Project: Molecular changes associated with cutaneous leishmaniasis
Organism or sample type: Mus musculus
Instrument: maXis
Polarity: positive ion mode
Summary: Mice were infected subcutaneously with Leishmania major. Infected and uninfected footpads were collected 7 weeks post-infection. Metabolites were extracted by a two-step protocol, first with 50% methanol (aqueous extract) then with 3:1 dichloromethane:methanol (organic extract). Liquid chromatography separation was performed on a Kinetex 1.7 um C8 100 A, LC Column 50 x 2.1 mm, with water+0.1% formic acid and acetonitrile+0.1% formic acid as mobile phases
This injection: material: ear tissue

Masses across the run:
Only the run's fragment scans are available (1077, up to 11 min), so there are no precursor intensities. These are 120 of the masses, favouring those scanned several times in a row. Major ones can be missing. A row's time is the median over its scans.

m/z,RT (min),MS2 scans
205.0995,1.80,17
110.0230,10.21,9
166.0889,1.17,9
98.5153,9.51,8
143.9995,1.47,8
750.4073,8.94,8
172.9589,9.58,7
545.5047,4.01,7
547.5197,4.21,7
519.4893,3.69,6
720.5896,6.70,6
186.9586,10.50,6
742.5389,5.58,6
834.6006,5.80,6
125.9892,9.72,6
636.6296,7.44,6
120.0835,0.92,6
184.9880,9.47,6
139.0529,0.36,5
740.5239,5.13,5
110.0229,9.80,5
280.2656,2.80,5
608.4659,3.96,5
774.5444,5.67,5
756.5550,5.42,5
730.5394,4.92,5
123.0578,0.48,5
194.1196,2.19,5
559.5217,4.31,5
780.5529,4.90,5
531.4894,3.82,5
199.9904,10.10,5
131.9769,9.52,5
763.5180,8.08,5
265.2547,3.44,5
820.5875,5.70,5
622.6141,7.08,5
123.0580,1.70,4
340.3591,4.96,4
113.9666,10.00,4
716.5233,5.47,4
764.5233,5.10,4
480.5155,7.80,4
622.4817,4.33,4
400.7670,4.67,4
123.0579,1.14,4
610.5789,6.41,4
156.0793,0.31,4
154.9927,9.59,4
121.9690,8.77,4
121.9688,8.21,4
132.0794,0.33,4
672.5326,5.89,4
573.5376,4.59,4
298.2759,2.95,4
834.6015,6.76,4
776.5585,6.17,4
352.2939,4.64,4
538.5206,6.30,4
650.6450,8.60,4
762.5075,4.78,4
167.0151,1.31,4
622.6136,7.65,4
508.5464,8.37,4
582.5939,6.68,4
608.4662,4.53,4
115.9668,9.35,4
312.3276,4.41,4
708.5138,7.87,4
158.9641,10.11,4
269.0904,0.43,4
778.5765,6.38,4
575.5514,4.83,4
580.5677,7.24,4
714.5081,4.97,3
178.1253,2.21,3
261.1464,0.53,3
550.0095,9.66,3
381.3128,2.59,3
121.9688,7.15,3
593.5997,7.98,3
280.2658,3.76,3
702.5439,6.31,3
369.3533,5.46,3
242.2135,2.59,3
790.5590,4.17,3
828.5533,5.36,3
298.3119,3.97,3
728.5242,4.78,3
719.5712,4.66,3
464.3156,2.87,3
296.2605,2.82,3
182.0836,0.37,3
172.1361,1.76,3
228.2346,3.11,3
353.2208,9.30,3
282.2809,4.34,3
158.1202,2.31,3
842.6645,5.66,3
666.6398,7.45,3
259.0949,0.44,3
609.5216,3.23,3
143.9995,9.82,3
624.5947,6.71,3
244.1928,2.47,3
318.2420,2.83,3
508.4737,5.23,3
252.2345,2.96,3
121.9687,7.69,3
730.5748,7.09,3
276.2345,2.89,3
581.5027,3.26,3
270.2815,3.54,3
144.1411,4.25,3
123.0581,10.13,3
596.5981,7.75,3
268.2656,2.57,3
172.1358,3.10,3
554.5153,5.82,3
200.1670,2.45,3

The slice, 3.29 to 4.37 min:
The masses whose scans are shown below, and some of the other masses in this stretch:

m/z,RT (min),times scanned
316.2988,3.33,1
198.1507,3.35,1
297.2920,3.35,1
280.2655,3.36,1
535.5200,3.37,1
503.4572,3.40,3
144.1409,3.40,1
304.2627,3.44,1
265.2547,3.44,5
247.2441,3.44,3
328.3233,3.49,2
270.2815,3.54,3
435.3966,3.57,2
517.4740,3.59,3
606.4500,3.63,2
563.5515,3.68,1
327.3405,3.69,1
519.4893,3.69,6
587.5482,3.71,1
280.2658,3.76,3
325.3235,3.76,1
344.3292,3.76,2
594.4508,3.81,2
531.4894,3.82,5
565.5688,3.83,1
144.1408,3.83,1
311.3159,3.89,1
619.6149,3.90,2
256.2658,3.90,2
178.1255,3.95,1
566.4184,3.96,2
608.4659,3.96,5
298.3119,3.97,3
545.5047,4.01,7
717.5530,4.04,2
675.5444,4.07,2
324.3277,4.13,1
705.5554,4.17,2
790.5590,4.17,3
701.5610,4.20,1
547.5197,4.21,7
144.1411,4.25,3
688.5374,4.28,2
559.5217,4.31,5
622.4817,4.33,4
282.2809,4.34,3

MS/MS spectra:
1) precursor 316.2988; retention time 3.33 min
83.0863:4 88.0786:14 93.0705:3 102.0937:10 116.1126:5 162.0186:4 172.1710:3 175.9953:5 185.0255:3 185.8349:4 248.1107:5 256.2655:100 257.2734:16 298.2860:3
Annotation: Formula candidates: C17H38N3O2+ 0.13.

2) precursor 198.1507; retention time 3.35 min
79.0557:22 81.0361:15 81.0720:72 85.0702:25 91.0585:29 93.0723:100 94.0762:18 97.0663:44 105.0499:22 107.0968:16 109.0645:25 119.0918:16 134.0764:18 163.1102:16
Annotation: Small ions: 97.0663 C6H9O+, 79.0557 C6H7+.

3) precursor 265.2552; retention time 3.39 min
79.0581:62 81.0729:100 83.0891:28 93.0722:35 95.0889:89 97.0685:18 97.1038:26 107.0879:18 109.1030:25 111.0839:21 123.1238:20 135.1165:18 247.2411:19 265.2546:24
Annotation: Composition C18H33O+; not identified further. Some main peaks are unassigned, so the spectrum may be mixed.

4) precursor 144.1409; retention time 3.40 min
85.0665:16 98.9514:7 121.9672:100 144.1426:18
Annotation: Reads as inorganic or metal-containing ion. A better scan would help confirm this. Estimated probability 0.77.

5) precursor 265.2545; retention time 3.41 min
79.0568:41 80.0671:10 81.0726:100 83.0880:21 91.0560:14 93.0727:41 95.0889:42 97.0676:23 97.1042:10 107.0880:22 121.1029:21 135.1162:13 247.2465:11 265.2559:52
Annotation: Composition C18H33O+; not identified further. Some main peaks are unassigned, so the spectrum may be mixed.

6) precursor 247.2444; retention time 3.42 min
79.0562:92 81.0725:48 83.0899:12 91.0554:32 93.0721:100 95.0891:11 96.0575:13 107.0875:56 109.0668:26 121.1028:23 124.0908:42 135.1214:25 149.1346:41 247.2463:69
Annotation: Small ions: 121.1028 C9H13+.

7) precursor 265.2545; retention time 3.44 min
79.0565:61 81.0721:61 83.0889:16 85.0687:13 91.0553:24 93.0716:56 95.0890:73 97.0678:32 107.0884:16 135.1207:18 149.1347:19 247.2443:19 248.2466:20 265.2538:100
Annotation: Composition C18H33O+; not identified further. Some main peaks are unassigned, so the spectrum may be mixed.

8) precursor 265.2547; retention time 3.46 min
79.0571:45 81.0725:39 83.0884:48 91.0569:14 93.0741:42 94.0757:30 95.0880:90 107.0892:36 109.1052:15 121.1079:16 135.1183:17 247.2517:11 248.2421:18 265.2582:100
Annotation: Small ions: 135.1183 C10H15+.

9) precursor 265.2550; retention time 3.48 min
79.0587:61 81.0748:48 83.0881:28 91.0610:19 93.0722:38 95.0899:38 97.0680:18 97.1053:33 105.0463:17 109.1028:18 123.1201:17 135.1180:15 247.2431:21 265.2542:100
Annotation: Composition C18H33O+; not identified further. Some main peaks are unassigned, so the spectrum may be mixed.

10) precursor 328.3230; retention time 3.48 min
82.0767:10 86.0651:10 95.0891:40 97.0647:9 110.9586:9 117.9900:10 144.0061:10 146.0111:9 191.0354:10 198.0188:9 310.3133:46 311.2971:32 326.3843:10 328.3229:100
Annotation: Tentative composition C20H42NO2+.

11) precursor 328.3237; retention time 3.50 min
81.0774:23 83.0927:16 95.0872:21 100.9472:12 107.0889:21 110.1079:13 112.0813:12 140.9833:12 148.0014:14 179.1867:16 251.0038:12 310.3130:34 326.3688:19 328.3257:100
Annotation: Losses from the precursor: H2O to 310.3130. Small ions: 95.0872 C7H11+.

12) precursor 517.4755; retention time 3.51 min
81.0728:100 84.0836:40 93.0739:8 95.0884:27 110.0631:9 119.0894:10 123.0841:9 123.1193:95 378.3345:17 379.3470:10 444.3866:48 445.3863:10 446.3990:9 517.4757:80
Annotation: Tentative composition C33H61N2O2+. Some main peaks are unassigned, so the spectrum may be mixed.

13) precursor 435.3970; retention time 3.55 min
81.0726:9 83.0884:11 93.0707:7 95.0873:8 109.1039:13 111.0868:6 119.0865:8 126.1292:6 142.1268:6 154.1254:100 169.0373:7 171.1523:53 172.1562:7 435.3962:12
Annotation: Composition C27H51N2O2+; not identified further. A better scan would help confirm this. Some main peaks are unassigned, so the spectrum may be mixed.

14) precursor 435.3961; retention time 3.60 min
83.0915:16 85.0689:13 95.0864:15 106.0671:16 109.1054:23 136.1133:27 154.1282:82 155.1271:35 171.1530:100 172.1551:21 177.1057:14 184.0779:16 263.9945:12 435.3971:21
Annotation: Composition C27H51N2O2+; not identified further. A better scan would help confirm this. Some main peaks are unassigned, so the spectrum may be mixed.

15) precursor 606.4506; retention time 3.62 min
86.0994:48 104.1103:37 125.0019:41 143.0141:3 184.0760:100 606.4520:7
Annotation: Likely the lipid LPC 24:1 (C32H64NO7P, [M+H]+). Estimated probability 0.75.
Annotated peaks:
- 184.0760: C12H10NO+
- 606.4520: C32H65NO7P+ precursor

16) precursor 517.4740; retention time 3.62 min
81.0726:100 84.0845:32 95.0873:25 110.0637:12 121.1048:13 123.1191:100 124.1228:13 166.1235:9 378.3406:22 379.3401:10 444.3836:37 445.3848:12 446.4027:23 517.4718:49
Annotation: Tentative composition C33H61N2O2+. Some main peaks are unassigned, so the spectrum may be mixed.

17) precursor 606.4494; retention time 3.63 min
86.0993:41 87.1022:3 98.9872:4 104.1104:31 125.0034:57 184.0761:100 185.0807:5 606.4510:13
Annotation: Likely the lipid LPC 24:1 (C32H64NO7P, [M+H]+). Estimated probability 0.74.
Annotated peaks:
- 184.0761: C12H10NO+
- 606.4510: C32H65NO7P+ precursor

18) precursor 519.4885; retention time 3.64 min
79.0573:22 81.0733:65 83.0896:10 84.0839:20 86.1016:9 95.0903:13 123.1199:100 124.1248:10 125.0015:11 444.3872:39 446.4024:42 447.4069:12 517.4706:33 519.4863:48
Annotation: Tentative composition C33H63N2O2+. Some main peaks are unassigned, so the spectrum may be mixed.

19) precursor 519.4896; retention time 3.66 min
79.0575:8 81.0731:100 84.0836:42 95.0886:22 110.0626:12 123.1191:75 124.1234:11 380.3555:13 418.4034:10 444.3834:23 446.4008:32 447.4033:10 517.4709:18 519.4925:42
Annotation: Tentative composition C33H63N2O2+. Some main peaks are unassigned, so the spectrum may be mixed.

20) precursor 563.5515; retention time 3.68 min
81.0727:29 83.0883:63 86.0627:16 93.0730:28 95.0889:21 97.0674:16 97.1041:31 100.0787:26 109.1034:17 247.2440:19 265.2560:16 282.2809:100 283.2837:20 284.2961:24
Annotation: Composition C36H71N2O2+; not identified further. Some main peaks are unassigned, so the spectrum may be mixed.

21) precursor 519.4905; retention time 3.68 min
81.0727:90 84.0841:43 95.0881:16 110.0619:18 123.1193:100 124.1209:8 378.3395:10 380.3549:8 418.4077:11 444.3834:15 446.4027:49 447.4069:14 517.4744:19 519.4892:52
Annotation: Tentative composition C33H63N2O2+. Some main peaks are unassigned, so the spectrum may be mixed.

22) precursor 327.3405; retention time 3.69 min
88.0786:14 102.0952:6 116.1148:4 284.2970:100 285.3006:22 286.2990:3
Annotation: Tentative composition C20H43N2O+. A better scan would help confirm this. Estimated probability 0.70.
Annotated peaks:
- 284.2970: C18H38NO+

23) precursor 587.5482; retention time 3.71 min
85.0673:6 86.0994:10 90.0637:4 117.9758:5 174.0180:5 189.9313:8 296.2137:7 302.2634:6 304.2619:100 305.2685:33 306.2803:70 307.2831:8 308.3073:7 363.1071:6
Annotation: Tentative composition C36H72N2NaO2+. This ion alone may not settle the call. Estimated probability 0.63.

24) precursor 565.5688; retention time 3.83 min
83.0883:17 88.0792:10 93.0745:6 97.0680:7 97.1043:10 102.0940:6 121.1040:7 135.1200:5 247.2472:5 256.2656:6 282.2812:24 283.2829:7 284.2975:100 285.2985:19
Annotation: Composition C36H73N2O2+; not identified further. A better scan would help confirm this. Estimated probability 0.94.
Annotated peaks:
- 256.2656: C16H34NO+
- 282.2812: C18H36NO+
- 284.2975: C18H38NO+
Structure candidates for C36H72N2O2 [M+H]+, most likely first:
- CCCCCCCCCCCCCCCCCC(=O)NC(C)NC(=O)CCCCCCCCCCCCCCC (in silico), p=12%
- none of these, p=88%

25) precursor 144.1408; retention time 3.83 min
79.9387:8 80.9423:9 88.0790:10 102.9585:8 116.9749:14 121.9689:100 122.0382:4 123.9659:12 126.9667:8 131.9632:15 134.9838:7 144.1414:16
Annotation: Reads as inorganic or metal-containing ion. Estimated probability 0.80.

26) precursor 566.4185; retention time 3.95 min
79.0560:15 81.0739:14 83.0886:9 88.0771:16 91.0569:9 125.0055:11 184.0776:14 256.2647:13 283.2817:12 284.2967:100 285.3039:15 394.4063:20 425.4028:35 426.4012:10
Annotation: Formula only (level 4): ion C29H61NO7P+; adduct uncertain.
Annotated peaks:
- 88.0771: C4H10NO+
- 184.0776: C12H10NO+
- 256.2647: C16H34NO+
- 284.2967: C18H38NO+
- 394.4063: C26H52NO+
- 425.4028: C27H53O3+

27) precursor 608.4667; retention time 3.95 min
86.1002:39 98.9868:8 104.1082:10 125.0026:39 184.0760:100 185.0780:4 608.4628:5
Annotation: Lipid: LPC 24:0 (C32H66NO7P, [M+H]+).
Annotated peaks:
- 104.1082: C5H14NO+
- 184.0760: C12H10NO+
- 608.4628: C32H67NO7P+ precursor

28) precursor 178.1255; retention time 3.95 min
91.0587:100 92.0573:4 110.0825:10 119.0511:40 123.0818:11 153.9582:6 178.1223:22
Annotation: Losses from the precursor: C3H9N to 119.0511. Small ions: 123.0818 C8H11O+.

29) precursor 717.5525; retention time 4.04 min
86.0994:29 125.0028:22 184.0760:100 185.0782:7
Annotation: Tentative composition C39H78N2O7P+.
Annotated peaks:
- 184.0760: C12H10NO+

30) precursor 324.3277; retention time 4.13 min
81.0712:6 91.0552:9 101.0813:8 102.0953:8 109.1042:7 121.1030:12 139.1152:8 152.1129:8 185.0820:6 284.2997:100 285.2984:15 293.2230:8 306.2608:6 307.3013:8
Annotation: Tentative composition C21H42NO+. A better scan would help confirm this. Some main peaks are unassigned, so the spectrum may be mixed.

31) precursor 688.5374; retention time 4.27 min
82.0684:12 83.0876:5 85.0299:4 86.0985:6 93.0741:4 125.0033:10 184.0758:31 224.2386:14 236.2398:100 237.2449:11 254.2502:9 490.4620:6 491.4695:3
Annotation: Formula candidates: C38H74NO9+ 0.40.

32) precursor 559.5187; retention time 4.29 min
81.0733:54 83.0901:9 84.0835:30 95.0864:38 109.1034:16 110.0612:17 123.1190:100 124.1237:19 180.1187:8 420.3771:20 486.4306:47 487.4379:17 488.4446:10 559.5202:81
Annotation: Tentative composition C36H67N2O2+. This ion alone may not settle the call.

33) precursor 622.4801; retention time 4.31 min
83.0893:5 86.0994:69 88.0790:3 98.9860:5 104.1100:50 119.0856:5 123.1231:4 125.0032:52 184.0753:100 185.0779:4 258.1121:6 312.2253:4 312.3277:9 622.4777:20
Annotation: Composition C33H69NO7P+; not identified further. Estimated probability 0.93. Likely class: Glycerophospholipids.
Annotated peaks:
- 119.0856: C9H11+
- 312.3277: C20H42NO+
- 622.4777: C33H69NO7P+ precursor

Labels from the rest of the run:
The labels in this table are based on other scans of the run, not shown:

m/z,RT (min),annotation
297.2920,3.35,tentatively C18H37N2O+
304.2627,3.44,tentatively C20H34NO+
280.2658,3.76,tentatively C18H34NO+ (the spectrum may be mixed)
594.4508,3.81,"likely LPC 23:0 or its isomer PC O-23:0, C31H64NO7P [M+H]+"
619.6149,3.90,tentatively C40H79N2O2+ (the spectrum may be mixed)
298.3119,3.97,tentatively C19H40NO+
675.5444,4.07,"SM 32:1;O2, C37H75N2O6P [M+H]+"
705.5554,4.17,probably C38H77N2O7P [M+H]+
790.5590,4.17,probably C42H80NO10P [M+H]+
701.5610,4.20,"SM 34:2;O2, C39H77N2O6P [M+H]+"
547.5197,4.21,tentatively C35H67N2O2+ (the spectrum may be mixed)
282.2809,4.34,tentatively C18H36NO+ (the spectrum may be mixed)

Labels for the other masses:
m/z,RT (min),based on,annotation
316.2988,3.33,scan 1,unlabelled
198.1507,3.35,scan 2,unlabelled
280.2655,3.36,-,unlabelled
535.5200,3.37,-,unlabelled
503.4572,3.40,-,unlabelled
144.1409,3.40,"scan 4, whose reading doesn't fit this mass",unlabelled
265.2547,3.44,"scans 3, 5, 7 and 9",probably C18H33O+ (the spectrum may be mixed)
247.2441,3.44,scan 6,unlabelled
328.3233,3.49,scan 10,tentatively C20H42NO2+
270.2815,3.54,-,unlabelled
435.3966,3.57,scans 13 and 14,probably C27H51N2O2+ (the spectrum may be mixed)
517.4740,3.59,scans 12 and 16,tentatively C33H61N2O2+ (the spectrum may be mixed)
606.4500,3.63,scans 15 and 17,"likely LPC 24:1, C32H64NO7P [M+H]+"
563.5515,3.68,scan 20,probably C36H71N2O2+ (the spectrum may be mixed)
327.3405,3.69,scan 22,tentatively C20H43N2O+
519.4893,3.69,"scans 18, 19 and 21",tentatively C33H63N2O2+ (the spectrum may be mixed)
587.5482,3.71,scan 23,tentatively C36H72N2NaO2+
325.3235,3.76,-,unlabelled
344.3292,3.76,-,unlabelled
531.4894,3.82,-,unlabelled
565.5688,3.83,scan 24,probably C36H73N2O2+
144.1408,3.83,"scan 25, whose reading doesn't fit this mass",unlabelled
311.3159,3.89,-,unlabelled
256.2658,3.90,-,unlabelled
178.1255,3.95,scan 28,unlabelled
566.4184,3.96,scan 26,C29H61NO7P+
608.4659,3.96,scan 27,"LPC 24:0, C32H66NO7P [M+H]+"
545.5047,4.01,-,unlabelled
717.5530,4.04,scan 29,tentatively C39H78N2O7P+
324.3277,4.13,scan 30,tentatively C21H42NO+ (the spectrum may be mixed)
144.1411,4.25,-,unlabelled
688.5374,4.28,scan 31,unlabelled
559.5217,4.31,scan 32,tentatively C36H67N2O2+
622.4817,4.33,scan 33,C33H69NO7P+